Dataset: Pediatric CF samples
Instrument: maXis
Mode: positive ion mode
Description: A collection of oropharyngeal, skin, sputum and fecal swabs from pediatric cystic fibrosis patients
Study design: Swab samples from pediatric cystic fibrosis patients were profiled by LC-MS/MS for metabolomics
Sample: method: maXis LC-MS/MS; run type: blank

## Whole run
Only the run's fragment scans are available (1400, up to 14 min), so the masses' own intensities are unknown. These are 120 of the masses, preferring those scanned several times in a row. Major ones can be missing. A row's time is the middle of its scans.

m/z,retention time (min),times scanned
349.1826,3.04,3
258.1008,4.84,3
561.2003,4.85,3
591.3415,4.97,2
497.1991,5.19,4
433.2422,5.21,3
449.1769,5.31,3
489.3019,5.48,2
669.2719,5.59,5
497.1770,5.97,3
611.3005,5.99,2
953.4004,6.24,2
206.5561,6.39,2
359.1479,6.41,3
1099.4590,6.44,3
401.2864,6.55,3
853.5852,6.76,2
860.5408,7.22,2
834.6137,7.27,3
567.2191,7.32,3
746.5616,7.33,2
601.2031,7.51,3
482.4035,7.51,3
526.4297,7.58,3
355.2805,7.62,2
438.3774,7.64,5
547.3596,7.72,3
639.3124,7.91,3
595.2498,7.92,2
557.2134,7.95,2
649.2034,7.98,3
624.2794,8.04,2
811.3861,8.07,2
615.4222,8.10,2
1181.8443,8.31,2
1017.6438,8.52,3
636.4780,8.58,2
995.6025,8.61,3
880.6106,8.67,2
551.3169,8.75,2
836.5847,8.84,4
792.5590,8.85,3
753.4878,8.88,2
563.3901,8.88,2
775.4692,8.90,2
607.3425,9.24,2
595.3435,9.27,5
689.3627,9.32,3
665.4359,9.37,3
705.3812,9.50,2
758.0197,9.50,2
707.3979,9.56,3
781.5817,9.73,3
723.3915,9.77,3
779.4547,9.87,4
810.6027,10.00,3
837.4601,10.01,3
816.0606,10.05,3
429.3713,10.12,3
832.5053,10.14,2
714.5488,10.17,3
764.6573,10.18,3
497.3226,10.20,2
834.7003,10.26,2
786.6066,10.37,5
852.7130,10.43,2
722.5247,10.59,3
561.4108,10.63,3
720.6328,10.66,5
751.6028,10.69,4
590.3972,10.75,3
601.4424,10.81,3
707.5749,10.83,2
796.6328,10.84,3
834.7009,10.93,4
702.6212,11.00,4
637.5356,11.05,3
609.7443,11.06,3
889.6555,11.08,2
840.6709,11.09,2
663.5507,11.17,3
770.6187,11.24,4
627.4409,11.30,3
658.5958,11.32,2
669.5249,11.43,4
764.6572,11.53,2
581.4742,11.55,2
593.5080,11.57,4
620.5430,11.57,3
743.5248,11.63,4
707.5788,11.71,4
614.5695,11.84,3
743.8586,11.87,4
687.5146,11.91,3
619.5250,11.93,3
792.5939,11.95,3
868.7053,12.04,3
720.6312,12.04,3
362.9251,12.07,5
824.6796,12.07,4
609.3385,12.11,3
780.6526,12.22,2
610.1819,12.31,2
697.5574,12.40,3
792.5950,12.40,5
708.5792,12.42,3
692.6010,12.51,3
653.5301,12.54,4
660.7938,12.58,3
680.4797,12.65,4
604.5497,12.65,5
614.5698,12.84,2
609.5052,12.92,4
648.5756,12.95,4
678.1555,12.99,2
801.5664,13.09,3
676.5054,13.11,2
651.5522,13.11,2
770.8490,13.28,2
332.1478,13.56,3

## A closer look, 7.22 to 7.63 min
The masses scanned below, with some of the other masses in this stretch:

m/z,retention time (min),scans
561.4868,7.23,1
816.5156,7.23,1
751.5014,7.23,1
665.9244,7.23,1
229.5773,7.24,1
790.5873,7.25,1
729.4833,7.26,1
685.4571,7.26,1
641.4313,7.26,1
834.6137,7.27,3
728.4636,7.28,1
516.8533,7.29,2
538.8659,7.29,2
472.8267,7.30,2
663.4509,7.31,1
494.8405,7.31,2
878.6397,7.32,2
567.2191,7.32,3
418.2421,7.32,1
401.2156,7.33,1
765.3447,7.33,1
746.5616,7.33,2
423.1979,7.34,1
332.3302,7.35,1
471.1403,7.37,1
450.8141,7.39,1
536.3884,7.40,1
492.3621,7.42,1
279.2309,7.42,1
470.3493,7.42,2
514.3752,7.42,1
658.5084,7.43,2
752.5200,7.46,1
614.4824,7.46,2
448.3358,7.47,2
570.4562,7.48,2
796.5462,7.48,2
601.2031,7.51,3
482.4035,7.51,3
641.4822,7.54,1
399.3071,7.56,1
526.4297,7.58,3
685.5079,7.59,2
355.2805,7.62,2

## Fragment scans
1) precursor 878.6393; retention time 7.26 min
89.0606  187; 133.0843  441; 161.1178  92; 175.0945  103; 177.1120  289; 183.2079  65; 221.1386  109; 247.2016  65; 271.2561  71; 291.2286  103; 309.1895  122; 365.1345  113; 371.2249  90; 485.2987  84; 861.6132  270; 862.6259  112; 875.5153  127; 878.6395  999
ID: Tentative composition C43H92NO16+.

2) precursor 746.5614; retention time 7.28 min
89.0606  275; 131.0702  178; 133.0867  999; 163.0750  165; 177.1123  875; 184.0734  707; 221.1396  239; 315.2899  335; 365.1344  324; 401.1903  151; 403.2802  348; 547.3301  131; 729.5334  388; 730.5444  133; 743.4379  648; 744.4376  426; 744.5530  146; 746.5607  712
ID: Neutral losses: NH3 to 729.5334. Low-mass fragments fit 131.0702 C6H11O3+.

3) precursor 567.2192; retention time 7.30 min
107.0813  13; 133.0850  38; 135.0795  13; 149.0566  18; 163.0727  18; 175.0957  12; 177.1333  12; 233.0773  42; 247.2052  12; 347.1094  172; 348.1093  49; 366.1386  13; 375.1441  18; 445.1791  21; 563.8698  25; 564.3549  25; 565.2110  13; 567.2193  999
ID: Tentative composition C29H36NaO10+. This scan alone may not settle the call.
Peak formulas, by exact mass:
  133.0850: C6H13O3+
  135.0795: C9H11O+
  149.0566: C7H10NaO2+
  163.0727: C8H12NaO2+
  175.0957: C8H15O4+
  233.0773: C11H14NaO4+
  247.2052: C17H27O+
  347.1094: C16H20NaO7+
  375.1441: C20H23O7+
  567.2193: C29H36NaO10+ precursor

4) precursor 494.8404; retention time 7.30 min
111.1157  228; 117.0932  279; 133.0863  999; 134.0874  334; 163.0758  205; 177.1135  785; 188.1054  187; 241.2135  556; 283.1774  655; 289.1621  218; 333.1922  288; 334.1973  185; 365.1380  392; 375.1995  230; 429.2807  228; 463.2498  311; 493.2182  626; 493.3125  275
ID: Low-mass fragments fit 133.0863 C6H13O3+, 111.1157 C8H15+. Often a marker: 133.0863 (polyethylene glycol unit); isomers are possible.

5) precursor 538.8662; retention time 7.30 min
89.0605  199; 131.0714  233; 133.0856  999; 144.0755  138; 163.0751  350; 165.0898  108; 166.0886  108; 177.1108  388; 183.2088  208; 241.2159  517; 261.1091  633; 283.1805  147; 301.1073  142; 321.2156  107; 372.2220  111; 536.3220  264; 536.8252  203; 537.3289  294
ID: Low-mass fragments fit 144.0755 C5H10N3O2+, 133.0856 C6H13O3+. Often a marker: 133.0856 (polyethylene glycol unit); isomers are possible.

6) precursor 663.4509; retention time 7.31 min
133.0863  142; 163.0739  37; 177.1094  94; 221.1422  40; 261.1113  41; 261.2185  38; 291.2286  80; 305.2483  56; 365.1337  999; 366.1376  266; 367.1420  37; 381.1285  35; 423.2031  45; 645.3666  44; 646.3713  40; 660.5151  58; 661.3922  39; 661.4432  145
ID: Tentative composition C42H64O4P+. This spectrum alone may not be enough to confirm it.

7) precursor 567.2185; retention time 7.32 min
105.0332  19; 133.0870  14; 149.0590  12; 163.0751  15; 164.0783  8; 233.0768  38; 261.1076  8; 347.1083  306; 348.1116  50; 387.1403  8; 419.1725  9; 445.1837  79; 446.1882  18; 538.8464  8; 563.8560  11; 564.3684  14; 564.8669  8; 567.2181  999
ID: Likely formula C29H36O10 ([M+Na]+, ion C29H36NaO10+).
Peak formulas, by exact mass:
  105.0332: C7H5O+
  163.0751: C10H11O2+
  233.0768: C11H14NaO4+
  347.1083: C16H20NaO7+
  567.2181: C29H36NaO10+ precursor

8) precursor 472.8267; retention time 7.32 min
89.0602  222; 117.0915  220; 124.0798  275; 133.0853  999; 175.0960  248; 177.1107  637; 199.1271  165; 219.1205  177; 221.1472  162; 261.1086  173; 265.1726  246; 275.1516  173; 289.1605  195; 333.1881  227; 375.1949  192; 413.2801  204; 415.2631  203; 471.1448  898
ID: Low-mass fragments fit 117.0915 C6H13O2+, 89.0602 C4H9O2+. Often a marker: 89.0602 (polyethylene glycol unit); isomers are possible.

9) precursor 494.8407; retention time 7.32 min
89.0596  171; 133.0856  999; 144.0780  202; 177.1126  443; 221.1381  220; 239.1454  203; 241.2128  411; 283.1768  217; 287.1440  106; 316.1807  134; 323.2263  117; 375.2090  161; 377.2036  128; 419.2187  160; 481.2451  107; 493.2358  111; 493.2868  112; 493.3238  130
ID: Low-mass fragments fit 133.0856 C6H13O3+, 89.0596 C4H9O2+. Often a marker: 133.0856 (polyethylene glycol unit), 89.0596 (polyethylene glycol unit); isomers are possible.

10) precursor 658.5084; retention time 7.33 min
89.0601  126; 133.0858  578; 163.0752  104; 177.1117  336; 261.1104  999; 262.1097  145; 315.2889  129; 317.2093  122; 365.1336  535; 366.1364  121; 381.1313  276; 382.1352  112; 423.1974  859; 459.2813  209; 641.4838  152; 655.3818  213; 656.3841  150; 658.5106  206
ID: Likely formula C33H68O11 ([M+NH4]+, ion C33H72NO11+).

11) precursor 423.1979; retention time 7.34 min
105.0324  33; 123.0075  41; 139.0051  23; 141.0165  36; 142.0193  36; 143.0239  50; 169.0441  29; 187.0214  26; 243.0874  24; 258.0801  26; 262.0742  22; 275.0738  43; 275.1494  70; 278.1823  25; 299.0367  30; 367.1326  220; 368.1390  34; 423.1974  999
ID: Tentative composition C20H32NaO8+. This scan alone may not settle the call.

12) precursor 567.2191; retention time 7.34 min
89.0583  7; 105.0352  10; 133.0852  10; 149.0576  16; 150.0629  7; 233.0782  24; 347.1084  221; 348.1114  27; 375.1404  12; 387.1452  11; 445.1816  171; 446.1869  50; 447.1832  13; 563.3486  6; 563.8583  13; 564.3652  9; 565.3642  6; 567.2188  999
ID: Likely formula C29H36O10 ([M+Na]+, ion C29H36NaO10+).
Peak formulas, by exact mass:
  133.0852: C6H13O3+
  149.0576: C7H10NaO2+
  233.0782: C11H14NaO4+
  347.1084: C16H20NaO7+
  375.1404: C18H24NaO7+
  445.1816: C22H30NaO8+
  567.2188: C29H36NaO10+ precursor

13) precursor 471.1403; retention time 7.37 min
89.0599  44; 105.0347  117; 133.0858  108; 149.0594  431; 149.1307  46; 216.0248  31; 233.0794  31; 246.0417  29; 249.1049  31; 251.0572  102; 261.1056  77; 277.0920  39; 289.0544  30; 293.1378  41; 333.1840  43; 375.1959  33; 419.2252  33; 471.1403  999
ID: Low-mass fragments fit 133.0858 C6H13O3+, 89.0599 C4H9O2+. Often a marker: 133.0858 (polyethylene glycol unit); isomers are possible.

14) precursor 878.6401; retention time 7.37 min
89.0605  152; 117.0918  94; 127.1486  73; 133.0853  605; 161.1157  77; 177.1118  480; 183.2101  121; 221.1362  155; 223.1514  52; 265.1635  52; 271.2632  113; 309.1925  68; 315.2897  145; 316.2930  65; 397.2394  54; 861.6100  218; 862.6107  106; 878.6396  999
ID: Likely formula C43H88O16 ([M+NH4]+, ion C43H92NO16+).
Peak formulas, by exact mass:
  127.1486: C9H19+
  133.0853: C6H13O3+
  177.1118: C8H17O4+
  183.2101: C13H27+
  265.1635: C12H25O6+
  271.2632: C17H35O2+
  309.1925: C17H27NO4+•
  315.2897: C19H39O3+
  861.6100: C43H89O16+ (NH3 lost)
  878.6396: C43H92NO16+ precursor
Candidates for C43H88O16 [M+NH4]+, with the chance of each:
  0.42 CCCCCCCCCCCCCOCCOCCOCCOCCOCCOCCOCCOCCOCCOCCOCCOCCOCCOCCOCCO
  0.07 CC(C)CCCCCCCCCCOCCOCCOCCOCCOCCOCCOCCOCCOCCOCCOCCOCCOCCOCCOCCO
  0.51 not listed

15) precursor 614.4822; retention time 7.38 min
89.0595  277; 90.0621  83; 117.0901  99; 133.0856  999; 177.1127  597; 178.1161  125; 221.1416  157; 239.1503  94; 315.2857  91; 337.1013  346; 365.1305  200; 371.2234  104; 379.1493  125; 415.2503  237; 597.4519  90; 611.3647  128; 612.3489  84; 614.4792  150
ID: Likely formula C31H64O10 ([M+NH4]+, ion C31H68NO10+).

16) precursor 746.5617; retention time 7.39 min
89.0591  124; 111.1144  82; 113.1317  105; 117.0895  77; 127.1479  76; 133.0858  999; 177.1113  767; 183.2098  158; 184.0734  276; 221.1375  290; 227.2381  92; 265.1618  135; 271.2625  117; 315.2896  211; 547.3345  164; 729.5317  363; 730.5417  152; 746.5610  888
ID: Tentative composition C37H80NO13+.
Peak formulas, by exact mass:
  89.0591: C4H9O2+
  113.1317: C8H17+
  127.1479: C9H19+
  133.0858: C6H13O3+
  177.1113: C8H17O4+
  183.2098: C13H27+
  221.1375: C10H21O5+
  271.2625: C17H35O2+
  315.2896: C19H39O3+
  729.5317: C37H77O13+ (NH3 lost)
Candidates for C37H76O13 [M+NH4]+, with the chance of each:
  0.28 CCCCCCCCCCCCCOCCOCCOCCOCCOCCOCCOCCOCCOCCOCCOCCOCCO
  0.04 CC(C)CCCCCCCCCCOCCOCCOCCOCCOCCOCCOCCOCCOCCOCCOCCOCCO
  0.03 CCCCCCC(CCCCC)COCCOCCOCCOCCOCCOCCOCCOCCOCCOCCOCCOCCO
  0.65 not listed

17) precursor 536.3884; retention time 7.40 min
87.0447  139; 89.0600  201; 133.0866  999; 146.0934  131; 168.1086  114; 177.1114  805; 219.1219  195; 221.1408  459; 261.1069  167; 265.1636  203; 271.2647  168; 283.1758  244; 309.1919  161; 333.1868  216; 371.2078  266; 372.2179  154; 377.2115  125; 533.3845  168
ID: Low-mass fragments fit 89.0600 C4H9O2+. Often a marker: 89.0600 (polyethylene glycol unit); isomers are possible.

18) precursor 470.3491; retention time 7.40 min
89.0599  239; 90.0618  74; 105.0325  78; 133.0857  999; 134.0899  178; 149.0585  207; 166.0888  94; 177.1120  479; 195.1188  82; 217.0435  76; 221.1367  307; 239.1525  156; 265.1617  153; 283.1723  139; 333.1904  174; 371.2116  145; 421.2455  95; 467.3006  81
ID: Low-mass fragments fit 133.0857 C6H13O3+, 89.0599 C4H9O2+. Often a marker: 133.0857 (polyethylene glycol unit), 89.0599 (polyethylene glycol unit); isomers are possible.

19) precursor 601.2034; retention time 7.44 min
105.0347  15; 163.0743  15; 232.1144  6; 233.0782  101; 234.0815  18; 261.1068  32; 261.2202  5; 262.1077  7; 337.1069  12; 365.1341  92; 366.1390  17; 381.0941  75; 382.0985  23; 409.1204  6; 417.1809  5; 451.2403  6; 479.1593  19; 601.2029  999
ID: Tentative composition C32H34NaO10+. This ion alone may not settle the call.
Peak formulas, by exact mass:
  163.0743: C10H11O2+
  233.0782: C11H14NaO4+
  337.1069: C20H17O5+
  365.1341: C20H22NaO5+
  417.1809: C28H26NaO2+
  601.2029: C32H34NaO10+ precursor

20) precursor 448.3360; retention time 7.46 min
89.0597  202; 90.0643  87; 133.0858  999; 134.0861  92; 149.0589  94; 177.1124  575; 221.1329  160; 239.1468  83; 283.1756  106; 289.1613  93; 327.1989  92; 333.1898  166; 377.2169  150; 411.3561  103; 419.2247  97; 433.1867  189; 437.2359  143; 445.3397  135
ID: Low-mass fragments fit 133.0858 C6H13O3+, 89.0597 C4H9O2+. Often a marker: 133.0858 (polyethylene glycol unit), 89.0597 (polyethylene glycol unit); isomers are possible.

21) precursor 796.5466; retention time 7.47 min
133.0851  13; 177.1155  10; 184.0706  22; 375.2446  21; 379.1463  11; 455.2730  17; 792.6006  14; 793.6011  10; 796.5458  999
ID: Tentative composition C44H79NO9P+. This scan alone may not settle the call.

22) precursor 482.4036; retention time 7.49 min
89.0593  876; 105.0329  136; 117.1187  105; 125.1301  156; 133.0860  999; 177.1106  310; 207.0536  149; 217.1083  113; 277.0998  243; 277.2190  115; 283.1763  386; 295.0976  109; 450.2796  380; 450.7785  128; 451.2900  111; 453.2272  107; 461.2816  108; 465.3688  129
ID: The ion is C25H56NO7+. This scan alone may not settle the call.

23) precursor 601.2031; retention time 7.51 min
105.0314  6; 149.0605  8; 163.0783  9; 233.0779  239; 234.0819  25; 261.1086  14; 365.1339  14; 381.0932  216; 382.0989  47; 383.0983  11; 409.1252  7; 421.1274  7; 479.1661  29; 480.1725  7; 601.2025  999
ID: Likely formula C32H34O10 ([M+Na]+, ion C32H34NaO10+). This ion alone may not settle the call.
Peak formulas, by exact mass:
  233.0779: C11H14NaO4+
  261.1086: C13H18NaO4+
  365.1339: C20H22NaO5+
  381.0932: C19H18NaO7+
  479.1661: C25H28NaO8+
  601.2025: C32H34NaO10+ precursor

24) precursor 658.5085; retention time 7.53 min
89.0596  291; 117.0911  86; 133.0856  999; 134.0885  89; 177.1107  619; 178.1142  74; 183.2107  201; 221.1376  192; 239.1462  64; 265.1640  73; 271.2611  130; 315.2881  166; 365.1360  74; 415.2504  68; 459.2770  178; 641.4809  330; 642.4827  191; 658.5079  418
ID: [M+NH4]+ of C33H68O11; a weak lead is C13-Alcohol-10-ethoxylate, CCCCCCCCCCCCCOCCOCCOCCOCCOCCOCCOCCOCCOCCOCCO or something close to it. Class: Organooxygen compounds.
Peak formulas, by exact mass:
  89.0596: C4H9O2+
  117.0911: C6H13O2+
  133.0856: C6H13O3+
  177.1107: C8H17O4+
  183.2107: C13H27+
  221.1376: C10H21O5+
  265.1640: C12H25O6+
  271.2611: C17H35O2+
  315.2881: C19H39O3+
  415.2504: C18H39O10+
  459.2770: C20H43O11+
  641.4809: C33H69O11+ (NH3 lost)
  658.5079: C33H72NO11+ precursor
Candidates for C33H68O11 [M+NH4]+, with the chance of each:
  0.40 C13-Alcohol-10-ethoxylate, CCCCCCCCCCCCCOCCOCCOCCOCCOCCOCCOCCOCCOCCOCCO
  0.07 CC(C)CCCCCCCCCCOCCOCCOCCOCCOCCOCCOCCOCCOCCOCCO
  0.53 not listed

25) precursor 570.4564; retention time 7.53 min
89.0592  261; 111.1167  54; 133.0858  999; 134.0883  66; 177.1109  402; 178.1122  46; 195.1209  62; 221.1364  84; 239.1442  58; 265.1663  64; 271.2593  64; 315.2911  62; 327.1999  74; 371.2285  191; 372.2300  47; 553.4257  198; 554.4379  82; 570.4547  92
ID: Likely formula C29H60O9 ([M+NH4]+, ion C29H64NO9+). This scan alone may not settle the call.
Peak formulas, by exact mass:
  89.0592: C4H9O2+
  111.1167: C8H15+
  133.0858: C6H13O3+
  177.1109: C8H17O4+
  327.1999: C14H31O8+
  570.4547: C29H64NO9+ precursor
Candidates for C29H60O9 [M+NH4]+, with the chance of each:
  0.25 CCCCCCCCCCCCCOCCOCCOCCOCCOCCOCCOCCOCCO
  0.09 CC(C)CCCCCCCCCCOCCOCCOCCOCCOCCOCCOCCOCCO
  0.66 not listed

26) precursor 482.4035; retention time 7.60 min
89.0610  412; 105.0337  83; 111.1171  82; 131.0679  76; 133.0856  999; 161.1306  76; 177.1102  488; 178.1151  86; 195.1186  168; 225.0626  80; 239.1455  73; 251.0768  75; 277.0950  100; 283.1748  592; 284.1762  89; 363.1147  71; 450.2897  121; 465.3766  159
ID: Likely formula C25H52O7 ([M+NH4]+, ion C25H56NO7+). Class: Organooxygen compounds. This scan alone may not settle the call.
Peak formulas, by exact mass:
  105.0337: C7H5O+
  111.1171: C8H15+
  283.1748: C12H27O7+
  465.3766: C25H53O7+ (NH3 lost)

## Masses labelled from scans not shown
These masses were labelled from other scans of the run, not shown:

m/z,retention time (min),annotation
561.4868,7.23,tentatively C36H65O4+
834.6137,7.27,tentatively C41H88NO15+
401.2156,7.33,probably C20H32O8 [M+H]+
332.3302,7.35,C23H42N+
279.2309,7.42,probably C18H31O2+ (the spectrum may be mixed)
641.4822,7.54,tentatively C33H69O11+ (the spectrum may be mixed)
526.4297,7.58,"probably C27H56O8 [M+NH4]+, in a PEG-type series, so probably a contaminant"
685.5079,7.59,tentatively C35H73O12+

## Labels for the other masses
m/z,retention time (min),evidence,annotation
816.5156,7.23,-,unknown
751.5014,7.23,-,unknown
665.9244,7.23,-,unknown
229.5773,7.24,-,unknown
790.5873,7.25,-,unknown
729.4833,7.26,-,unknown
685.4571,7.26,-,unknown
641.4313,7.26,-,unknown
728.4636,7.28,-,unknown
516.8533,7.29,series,"likely an ethoxylated polymer, one of a series with steps of C2H4O"
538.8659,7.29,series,"likely an ethoxylated polymer, one of a series with steps of C2H4O"
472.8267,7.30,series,"likely an ethoxylated polymer, one of a series with steps of C2H4O"
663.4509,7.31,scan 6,tentatively C42H64O4P+
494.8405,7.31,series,"likely an ethoxylated polymer, one of a series with steps of C2H4O"
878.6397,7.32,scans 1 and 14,probably C43H88O16 [M+NH4]+
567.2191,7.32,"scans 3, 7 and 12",probably C29H36O10 [M+Na]+
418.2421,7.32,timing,probably [M+NH4]+ of the molecule that gives 401.2156 (C20H32O8)
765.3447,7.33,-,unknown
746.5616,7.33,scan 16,tentatively C37H80NO13+
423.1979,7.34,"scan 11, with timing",probably [M+Na]+ of the molecule that gives 401.2156 (C20H32O8)
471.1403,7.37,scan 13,unknown
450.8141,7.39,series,"likely an ethoxylated polymer, one of a series with steps of C2H4O"
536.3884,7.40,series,"likely an ethoxylated polymer, one of a series with steps of C2H4O"
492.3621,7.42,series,"likely an ethoxylated polymer, one of a series with steps of C2H4O"
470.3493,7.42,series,"likely an ethoxylated polymer, one of a series with steps of C2H4O"
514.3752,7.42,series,"likely an ethoxylated polymer, one of a series with steps of C2H4O"
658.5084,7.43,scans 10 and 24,"tentatively C13-Alcohol-10-ethoxylate or an isomer, C33H68O11 [M+NH4]+, usually a lab contaminant"
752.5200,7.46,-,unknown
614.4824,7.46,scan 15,probably C31H64O10 [M+NH4]+
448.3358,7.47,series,"likely an ethoxylated polymer, one of a series with steps of C2H4O"
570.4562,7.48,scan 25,"probably C29H60O9 [M+NH4]+, in a PEG-type series, so probably a contaminant"
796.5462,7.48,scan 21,tentatively C44H79NO9P+
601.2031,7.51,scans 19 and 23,probably C32H34O10 [M+Na]+
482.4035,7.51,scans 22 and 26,"probably C25H52O7 [M+NH4]+, in a PEG-type series, so probably a contaminant"
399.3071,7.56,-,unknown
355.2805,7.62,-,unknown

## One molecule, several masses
- At 7.33 min, 3 masses probably come from one molecule, C20H32O8: 401.2156 [M+H]+, 423.1979 [M+Na]+ and 418.2421 [M+NH4]+.